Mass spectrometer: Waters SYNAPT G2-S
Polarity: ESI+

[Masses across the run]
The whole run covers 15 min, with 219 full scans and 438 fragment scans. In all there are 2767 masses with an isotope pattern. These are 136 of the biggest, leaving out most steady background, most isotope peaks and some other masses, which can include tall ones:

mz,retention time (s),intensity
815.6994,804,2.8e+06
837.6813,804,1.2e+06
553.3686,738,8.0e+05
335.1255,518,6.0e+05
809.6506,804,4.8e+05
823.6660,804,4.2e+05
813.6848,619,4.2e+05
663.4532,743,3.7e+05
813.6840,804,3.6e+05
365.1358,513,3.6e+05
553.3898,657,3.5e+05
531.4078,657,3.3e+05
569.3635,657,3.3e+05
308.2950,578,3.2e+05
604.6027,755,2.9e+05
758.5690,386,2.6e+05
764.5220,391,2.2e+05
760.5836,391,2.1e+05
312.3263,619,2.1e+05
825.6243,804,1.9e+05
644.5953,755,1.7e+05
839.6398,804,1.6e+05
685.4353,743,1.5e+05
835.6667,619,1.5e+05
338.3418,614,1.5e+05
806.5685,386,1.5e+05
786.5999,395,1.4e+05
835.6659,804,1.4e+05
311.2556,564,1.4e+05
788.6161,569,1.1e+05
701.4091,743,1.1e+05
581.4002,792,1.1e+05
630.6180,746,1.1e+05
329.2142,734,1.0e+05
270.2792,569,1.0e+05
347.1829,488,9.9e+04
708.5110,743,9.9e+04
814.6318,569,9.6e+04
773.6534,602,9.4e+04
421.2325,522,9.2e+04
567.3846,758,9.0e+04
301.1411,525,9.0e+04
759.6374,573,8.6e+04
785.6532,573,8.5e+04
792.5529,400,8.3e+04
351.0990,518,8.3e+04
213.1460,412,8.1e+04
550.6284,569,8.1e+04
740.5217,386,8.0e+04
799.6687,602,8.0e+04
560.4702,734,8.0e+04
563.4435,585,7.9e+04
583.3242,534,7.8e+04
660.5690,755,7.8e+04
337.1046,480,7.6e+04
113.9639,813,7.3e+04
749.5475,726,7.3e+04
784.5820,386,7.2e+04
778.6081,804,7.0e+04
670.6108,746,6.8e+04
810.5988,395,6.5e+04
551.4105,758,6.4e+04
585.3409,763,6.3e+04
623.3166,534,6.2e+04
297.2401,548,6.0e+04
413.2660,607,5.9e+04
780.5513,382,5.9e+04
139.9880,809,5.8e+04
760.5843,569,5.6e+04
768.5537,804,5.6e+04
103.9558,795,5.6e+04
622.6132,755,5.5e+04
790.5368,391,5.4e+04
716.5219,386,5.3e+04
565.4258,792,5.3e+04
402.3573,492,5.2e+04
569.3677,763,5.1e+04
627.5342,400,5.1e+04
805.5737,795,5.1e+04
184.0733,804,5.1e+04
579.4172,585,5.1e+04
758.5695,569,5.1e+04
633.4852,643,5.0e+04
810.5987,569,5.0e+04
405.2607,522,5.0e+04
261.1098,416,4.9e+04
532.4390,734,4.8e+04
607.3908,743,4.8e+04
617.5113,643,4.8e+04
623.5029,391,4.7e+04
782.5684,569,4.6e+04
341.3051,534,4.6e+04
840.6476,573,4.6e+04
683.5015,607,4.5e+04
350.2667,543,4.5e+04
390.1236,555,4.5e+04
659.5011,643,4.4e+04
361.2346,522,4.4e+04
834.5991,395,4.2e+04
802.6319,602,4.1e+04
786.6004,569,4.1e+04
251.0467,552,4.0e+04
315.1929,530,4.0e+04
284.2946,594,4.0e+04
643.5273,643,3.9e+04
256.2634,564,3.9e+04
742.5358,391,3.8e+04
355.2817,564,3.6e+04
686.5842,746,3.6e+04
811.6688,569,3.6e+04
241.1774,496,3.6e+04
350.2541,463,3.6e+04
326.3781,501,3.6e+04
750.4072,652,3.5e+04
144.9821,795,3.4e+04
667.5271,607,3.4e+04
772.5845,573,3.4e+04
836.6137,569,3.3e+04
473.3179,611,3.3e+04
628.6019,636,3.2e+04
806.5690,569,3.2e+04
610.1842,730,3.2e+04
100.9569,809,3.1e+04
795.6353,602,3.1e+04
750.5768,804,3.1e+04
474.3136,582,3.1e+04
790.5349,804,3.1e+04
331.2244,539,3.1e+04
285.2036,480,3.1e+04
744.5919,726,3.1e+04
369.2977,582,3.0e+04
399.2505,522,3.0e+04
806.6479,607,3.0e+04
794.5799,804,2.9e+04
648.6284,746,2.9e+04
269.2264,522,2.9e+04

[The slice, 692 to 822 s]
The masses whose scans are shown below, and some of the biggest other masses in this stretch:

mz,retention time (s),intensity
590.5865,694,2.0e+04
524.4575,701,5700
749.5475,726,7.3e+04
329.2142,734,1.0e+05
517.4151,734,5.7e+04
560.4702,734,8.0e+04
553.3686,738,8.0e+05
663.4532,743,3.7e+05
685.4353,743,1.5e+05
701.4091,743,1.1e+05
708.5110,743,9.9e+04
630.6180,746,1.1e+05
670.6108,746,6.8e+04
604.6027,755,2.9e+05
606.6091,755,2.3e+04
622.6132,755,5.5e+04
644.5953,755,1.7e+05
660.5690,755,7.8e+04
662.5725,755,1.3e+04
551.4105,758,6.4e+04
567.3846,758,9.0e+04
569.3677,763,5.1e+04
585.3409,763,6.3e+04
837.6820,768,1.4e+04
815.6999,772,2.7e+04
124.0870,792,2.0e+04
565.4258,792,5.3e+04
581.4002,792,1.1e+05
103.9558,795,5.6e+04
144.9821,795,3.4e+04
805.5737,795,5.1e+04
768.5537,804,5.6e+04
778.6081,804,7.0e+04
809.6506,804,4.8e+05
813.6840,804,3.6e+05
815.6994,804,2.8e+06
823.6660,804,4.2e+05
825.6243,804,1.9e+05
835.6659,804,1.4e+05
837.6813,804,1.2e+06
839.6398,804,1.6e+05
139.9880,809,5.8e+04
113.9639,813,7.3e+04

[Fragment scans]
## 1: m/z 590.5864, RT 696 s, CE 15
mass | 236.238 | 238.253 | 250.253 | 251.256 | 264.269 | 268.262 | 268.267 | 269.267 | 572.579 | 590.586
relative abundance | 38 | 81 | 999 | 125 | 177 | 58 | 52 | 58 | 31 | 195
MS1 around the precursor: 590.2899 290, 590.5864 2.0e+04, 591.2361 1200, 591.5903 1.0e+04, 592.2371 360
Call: Ion formula C39H76NO2+; adduct and structure open. (p = 1.00).
Fragment ions:
- 238.253 C16H32N+
- 250.253 C17H32N+
- 264.269 C18H34N+
- 268.262 C17H34NO+
- 590.586 C39H76NO2+ (precursor)

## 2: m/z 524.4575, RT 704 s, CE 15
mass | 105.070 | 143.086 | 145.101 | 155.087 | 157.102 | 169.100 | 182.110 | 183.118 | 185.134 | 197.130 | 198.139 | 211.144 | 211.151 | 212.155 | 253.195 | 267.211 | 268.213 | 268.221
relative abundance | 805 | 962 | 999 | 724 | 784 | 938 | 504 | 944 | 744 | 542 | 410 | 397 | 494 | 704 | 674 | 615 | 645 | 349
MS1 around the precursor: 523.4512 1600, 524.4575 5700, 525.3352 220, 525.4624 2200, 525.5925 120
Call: Formula: undetermined. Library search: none.

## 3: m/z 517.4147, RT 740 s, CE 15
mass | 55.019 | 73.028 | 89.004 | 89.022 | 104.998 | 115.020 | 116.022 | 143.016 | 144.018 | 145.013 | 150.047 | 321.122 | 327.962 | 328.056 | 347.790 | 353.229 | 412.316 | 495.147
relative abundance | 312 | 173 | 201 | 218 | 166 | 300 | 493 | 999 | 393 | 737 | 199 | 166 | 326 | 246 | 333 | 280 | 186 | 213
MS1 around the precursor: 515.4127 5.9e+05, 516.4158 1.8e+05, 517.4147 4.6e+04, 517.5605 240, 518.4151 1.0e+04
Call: Formula: undetermined. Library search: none.

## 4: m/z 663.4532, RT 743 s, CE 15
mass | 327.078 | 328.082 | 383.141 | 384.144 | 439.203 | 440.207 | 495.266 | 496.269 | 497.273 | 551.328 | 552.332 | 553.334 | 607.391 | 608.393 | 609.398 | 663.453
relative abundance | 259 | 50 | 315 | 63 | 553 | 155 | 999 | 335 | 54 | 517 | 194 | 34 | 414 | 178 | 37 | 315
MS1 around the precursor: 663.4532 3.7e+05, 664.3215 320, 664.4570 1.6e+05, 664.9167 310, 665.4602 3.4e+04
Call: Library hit: Tris(2,4-di-tert-butylphenyl)phosphate; C42H63O4P; [M+H]+; CC(C)(C)c1ccc(OP(=O)(Oc2ccc(C(C)(C)C)cc2C(C)(C)C)Oc2ccc(C(C)(C)C)cc2C(C)(C)C)c(C(C)(C)C)c1. Belongs to Organic acids and derivatives / Organic phosphoric acids and derivatives.
Fragment ions:
- 383.141 C22H24O4P+
- 439.203 C26H32O4P+
- 495.266 C30H40O4P+
- 551.328 C34H48O4P+
- 607.391 C38H56O4P+
- 663.453 C42H64O4P+ (precursor)

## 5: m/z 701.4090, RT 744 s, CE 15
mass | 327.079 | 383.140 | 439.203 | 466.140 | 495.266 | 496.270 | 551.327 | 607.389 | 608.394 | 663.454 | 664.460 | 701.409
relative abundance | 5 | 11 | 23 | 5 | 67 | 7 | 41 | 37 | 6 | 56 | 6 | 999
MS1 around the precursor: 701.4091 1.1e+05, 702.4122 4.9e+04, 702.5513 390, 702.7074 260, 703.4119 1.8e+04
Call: Appears at about the same time as scan 4, and the two masses fit one molecule, C42H63O4P, as [M+H]+ there and [M+K]+ here. That would make the ion C42H63KO4P+.

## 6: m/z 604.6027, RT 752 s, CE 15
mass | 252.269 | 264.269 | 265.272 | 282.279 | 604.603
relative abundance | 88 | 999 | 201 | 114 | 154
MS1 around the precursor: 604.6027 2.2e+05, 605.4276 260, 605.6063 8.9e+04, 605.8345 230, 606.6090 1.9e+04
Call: Cer 18:1;O2/22:0, C40H79NO3, [M+H-H2O]+; ceramide by its class-specific fragments.
Fragment ions:
- 252.269 C17H34N+
- 264.269 C18H34N+
- 282.279 C18H36NO+
- 604.603 C40H78NO2+ (precursor)

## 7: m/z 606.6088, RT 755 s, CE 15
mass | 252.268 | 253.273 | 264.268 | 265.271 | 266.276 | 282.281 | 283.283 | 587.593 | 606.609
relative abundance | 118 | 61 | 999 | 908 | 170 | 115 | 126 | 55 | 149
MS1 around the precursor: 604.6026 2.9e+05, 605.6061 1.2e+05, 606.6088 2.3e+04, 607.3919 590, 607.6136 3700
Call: Tentatively the lipid Cer 40:1;O2 (C40H79NO3, [M+H-H2O]+). The selected precursor is its M+2 isotope peak. (p = 0.50)

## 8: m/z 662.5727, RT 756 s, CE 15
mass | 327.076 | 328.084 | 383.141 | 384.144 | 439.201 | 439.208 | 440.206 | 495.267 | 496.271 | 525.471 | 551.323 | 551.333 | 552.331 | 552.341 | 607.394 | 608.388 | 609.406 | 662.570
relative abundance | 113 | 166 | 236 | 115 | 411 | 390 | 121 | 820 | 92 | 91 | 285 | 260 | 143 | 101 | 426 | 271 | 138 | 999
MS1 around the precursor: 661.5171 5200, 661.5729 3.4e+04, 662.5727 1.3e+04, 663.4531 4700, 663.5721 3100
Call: Tentative composition C41H76NO5+. Some main peaks are unassigned, so the spectrum may be mixed.

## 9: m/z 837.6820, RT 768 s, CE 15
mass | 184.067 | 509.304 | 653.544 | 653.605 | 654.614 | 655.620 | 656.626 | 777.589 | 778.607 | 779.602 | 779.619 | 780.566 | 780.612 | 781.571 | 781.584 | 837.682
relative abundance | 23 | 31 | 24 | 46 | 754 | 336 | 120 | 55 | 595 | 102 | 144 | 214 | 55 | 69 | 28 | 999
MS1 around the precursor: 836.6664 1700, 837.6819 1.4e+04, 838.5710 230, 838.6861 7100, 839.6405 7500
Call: C47H95N2NaO6P+; most likely C47H95N2O6P as [M+Na]+. No structure assigned. (p = 0.93).
Fragment ions:
- 778.607 C44H86NNaO6P+
- 779.602 C43H85N2NaO6P+
- 837.682 C47H95N2NaO6P+ (precursor)

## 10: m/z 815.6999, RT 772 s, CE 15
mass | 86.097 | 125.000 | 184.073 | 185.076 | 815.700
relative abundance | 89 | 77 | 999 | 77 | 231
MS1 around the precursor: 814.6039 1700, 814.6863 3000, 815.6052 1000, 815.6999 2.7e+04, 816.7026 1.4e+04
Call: sphingomyelin; SM 42:1;O2; C47H95N2O6P; [M+H]+.
Fragment ions:
- 86.097 C5H12N+
- 184.073 C5H15NO4P+
- 815.700 C47H96N2O6P+ (precursor)

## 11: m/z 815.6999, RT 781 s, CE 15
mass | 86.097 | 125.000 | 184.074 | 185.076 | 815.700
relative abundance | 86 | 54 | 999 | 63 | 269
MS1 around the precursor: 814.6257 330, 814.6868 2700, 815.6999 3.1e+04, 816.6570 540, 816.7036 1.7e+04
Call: Lipid: SM 42:1;O2 (C47H95N2O6P, [M+H]+).
Fragment ions:
- 86.097 C5H12N+
- 184.074 C5H15NO4P+
- 815.700 C47H96N2O6P+ (precursor)

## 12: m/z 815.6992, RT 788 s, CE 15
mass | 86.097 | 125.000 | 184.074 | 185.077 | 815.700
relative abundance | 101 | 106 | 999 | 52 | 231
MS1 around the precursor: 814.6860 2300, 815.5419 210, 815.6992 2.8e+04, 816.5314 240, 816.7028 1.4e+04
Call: Lipid: SM 42:1;O2 (C47H95N2O6P, [M+H]+). Sum composition; the individual chains are not resolved.
Fragment ions:
- 86.097 C5H12N+
- 125.000 C2H6O4P+
- 184.074 C5H15NO4P+
- 815.700 C47H96N2O6P+ (precursor)

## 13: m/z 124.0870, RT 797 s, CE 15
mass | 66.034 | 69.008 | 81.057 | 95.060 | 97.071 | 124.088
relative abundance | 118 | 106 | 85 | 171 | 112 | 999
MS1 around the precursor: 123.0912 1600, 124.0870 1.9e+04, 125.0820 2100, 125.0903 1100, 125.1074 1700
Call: Ion formula C6H10N3+; adduct and structure open. (p = 0.99).
Candidates for C6H9N3 [M+H]+, with the chance of each:
- 2-pyridazin-4-ylethanamine, NCCc1ccnnc1, p=11%
- not listed, p=89%
Fragment ions:
- 66.034 C4H4N+
- 95.060 C5H7N2+
- 124.088 C6H10N3+ (precursor)

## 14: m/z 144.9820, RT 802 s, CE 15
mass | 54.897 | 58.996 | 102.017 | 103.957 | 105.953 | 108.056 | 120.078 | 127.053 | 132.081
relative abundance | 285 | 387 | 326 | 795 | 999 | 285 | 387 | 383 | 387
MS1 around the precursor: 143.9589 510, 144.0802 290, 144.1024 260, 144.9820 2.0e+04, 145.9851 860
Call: Likely inorganic or metal-containing ion. This scan alone may not settle the call. (p = 0.78)

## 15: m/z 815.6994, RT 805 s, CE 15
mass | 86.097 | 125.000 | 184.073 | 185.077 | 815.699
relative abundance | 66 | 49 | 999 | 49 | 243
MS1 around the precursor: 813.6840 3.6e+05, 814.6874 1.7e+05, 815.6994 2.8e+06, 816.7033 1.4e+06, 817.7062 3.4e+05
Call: [M+H]+ of SM 42:1;O2, C47H95N2O6P. (p = 0.93).
Fragment ions:
- 86.097 C5H12N+
- 125.000 C2H6O4P+
- 184.073 C5H15NO4P+
- 815.699 C47H96N2O6P+ (precursor)

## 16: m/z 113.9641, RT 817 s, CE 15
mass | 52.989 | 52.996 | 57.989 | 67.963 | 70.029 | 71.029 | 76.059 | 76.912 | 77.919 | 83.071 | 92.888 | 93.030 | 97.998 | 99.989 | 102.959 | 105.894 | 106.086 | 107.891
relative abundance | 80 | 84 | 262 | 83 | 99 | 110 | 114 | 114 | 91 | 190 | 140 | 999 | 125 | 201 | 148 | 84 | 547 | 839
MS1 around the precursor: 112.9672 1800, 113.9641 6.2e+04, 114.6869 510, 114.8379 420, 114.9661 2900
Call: Formula: undetermined. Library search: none.

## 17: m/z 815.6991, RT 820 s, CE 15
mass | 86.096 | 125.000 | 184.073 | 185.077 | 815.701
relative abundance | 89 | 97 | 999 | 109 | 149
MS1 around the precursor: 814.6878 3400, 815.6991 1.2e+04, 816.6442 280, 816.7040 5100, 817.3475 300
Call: sphingomyelin; SM 42:1;O2; C47H95N2O6P; [M+H]+. Only the total of carbons and double bonds is known.
Fragment ions:
- 86.096 C5H12N+
- 125.000 C2H6O4P+
- 184.073 C5H15NO4P+
- 815.701 C47H96N2O6P+ (precursor)

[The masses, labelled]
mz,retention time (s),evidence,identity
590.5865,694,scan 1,C39H76NO2+
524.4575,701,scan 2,no label
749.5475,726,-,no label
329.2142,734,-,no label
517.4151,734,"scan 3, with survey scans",probably an isotope peak of 515.4128
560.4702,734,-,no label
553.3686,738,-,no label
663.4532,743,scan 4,"putatively Tris(2,4-di-tert-butylphenyl)phosphate, C42H63O4P [M+H]+, usually a lab contaminant"
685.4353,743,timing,"probably [M+Na]+ of the molecule that gives 663.4532 (putatively Tris(2,4-di-tert-butylphenyl)phosphate), usually a lab contaminant"
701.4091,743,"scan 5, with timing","probably [M+K]+ of the molecule that gives 663.4532 (putatively Tris(2,4-di-tert-butylphenyl)phosphate), usually a lab contaminant"
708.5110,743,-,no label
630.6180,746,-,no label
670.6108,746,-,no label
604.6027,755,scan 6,"Cer 18:1;O2/22:0, C40H79NO3 [M+H-H2O]+"
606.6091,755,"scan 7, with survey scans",probably an isotope peak of 604.6027
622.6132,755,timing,probably [M+H]+ of the molecule that gives 604.6027 (Cer 18:1;O2/22:0)
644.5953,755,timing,probably [M+Na]+ of the molecule that gives 604.6027 (Cer 18:1;O2/22:0)
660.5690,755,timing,probably [M+K]+ of the molecule that gives 604.6027 (Cer 18:1;O2/22:0)
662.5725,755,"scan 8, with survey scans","probably an isotope peak of 660.5690, and not the ion that its scan alone suggests"
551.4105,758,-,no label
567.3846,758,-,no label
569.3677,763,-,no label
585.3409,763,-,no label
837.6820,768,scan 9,probably C47H95N2O6P [M+Na]+
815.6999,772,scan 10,"SM 42:1;O2, C47H95N2O6P [M+H]+"
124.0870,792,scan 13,C6H10N3+
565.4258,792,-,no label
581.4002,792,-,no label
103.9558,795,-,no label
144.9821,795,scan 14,probably an inorganic or metal-containing ion
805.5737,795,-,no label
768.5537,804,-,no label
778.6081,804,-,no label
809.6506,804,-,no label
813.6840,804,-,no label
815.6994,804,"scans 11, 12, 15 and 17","SM 42:1;O2, C47H95N2O6P [M+H]+"
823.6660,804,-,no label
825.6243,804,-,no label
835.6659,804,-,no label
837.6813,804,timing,probably [M+Na]+ of the molecule that gives 815.6994 (SM 42:1;O2)
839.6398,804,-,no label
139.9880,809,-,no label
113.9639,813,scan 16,no label

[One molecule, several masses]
- At 743 s, 3 masses probably come from one molecule, putatively Tris(2,4-di-tert-butylphenyl)phosphate (C42H63O4P), usually a lab contaminant: 663.4532 [M+H]+, 685.4353 [M+Na]+ and 701.4091 [M+K]+.
- At 755 s, 4 masses probably come from one molecule, Cer 18:1;O2/22:0 (C40H79NO3): 604.6027 [M+H-H2O]+, 622.6132 [M+H]+, 644.5953 [M+Na]+ and 660.5690 [M+K]+.
- At 804 s, 2 masses probably come from one molecule, SM 42:1;O2 (C47H95N2O6P): 815.6994 [M+H]+ and 837.6813 [M+Na]+.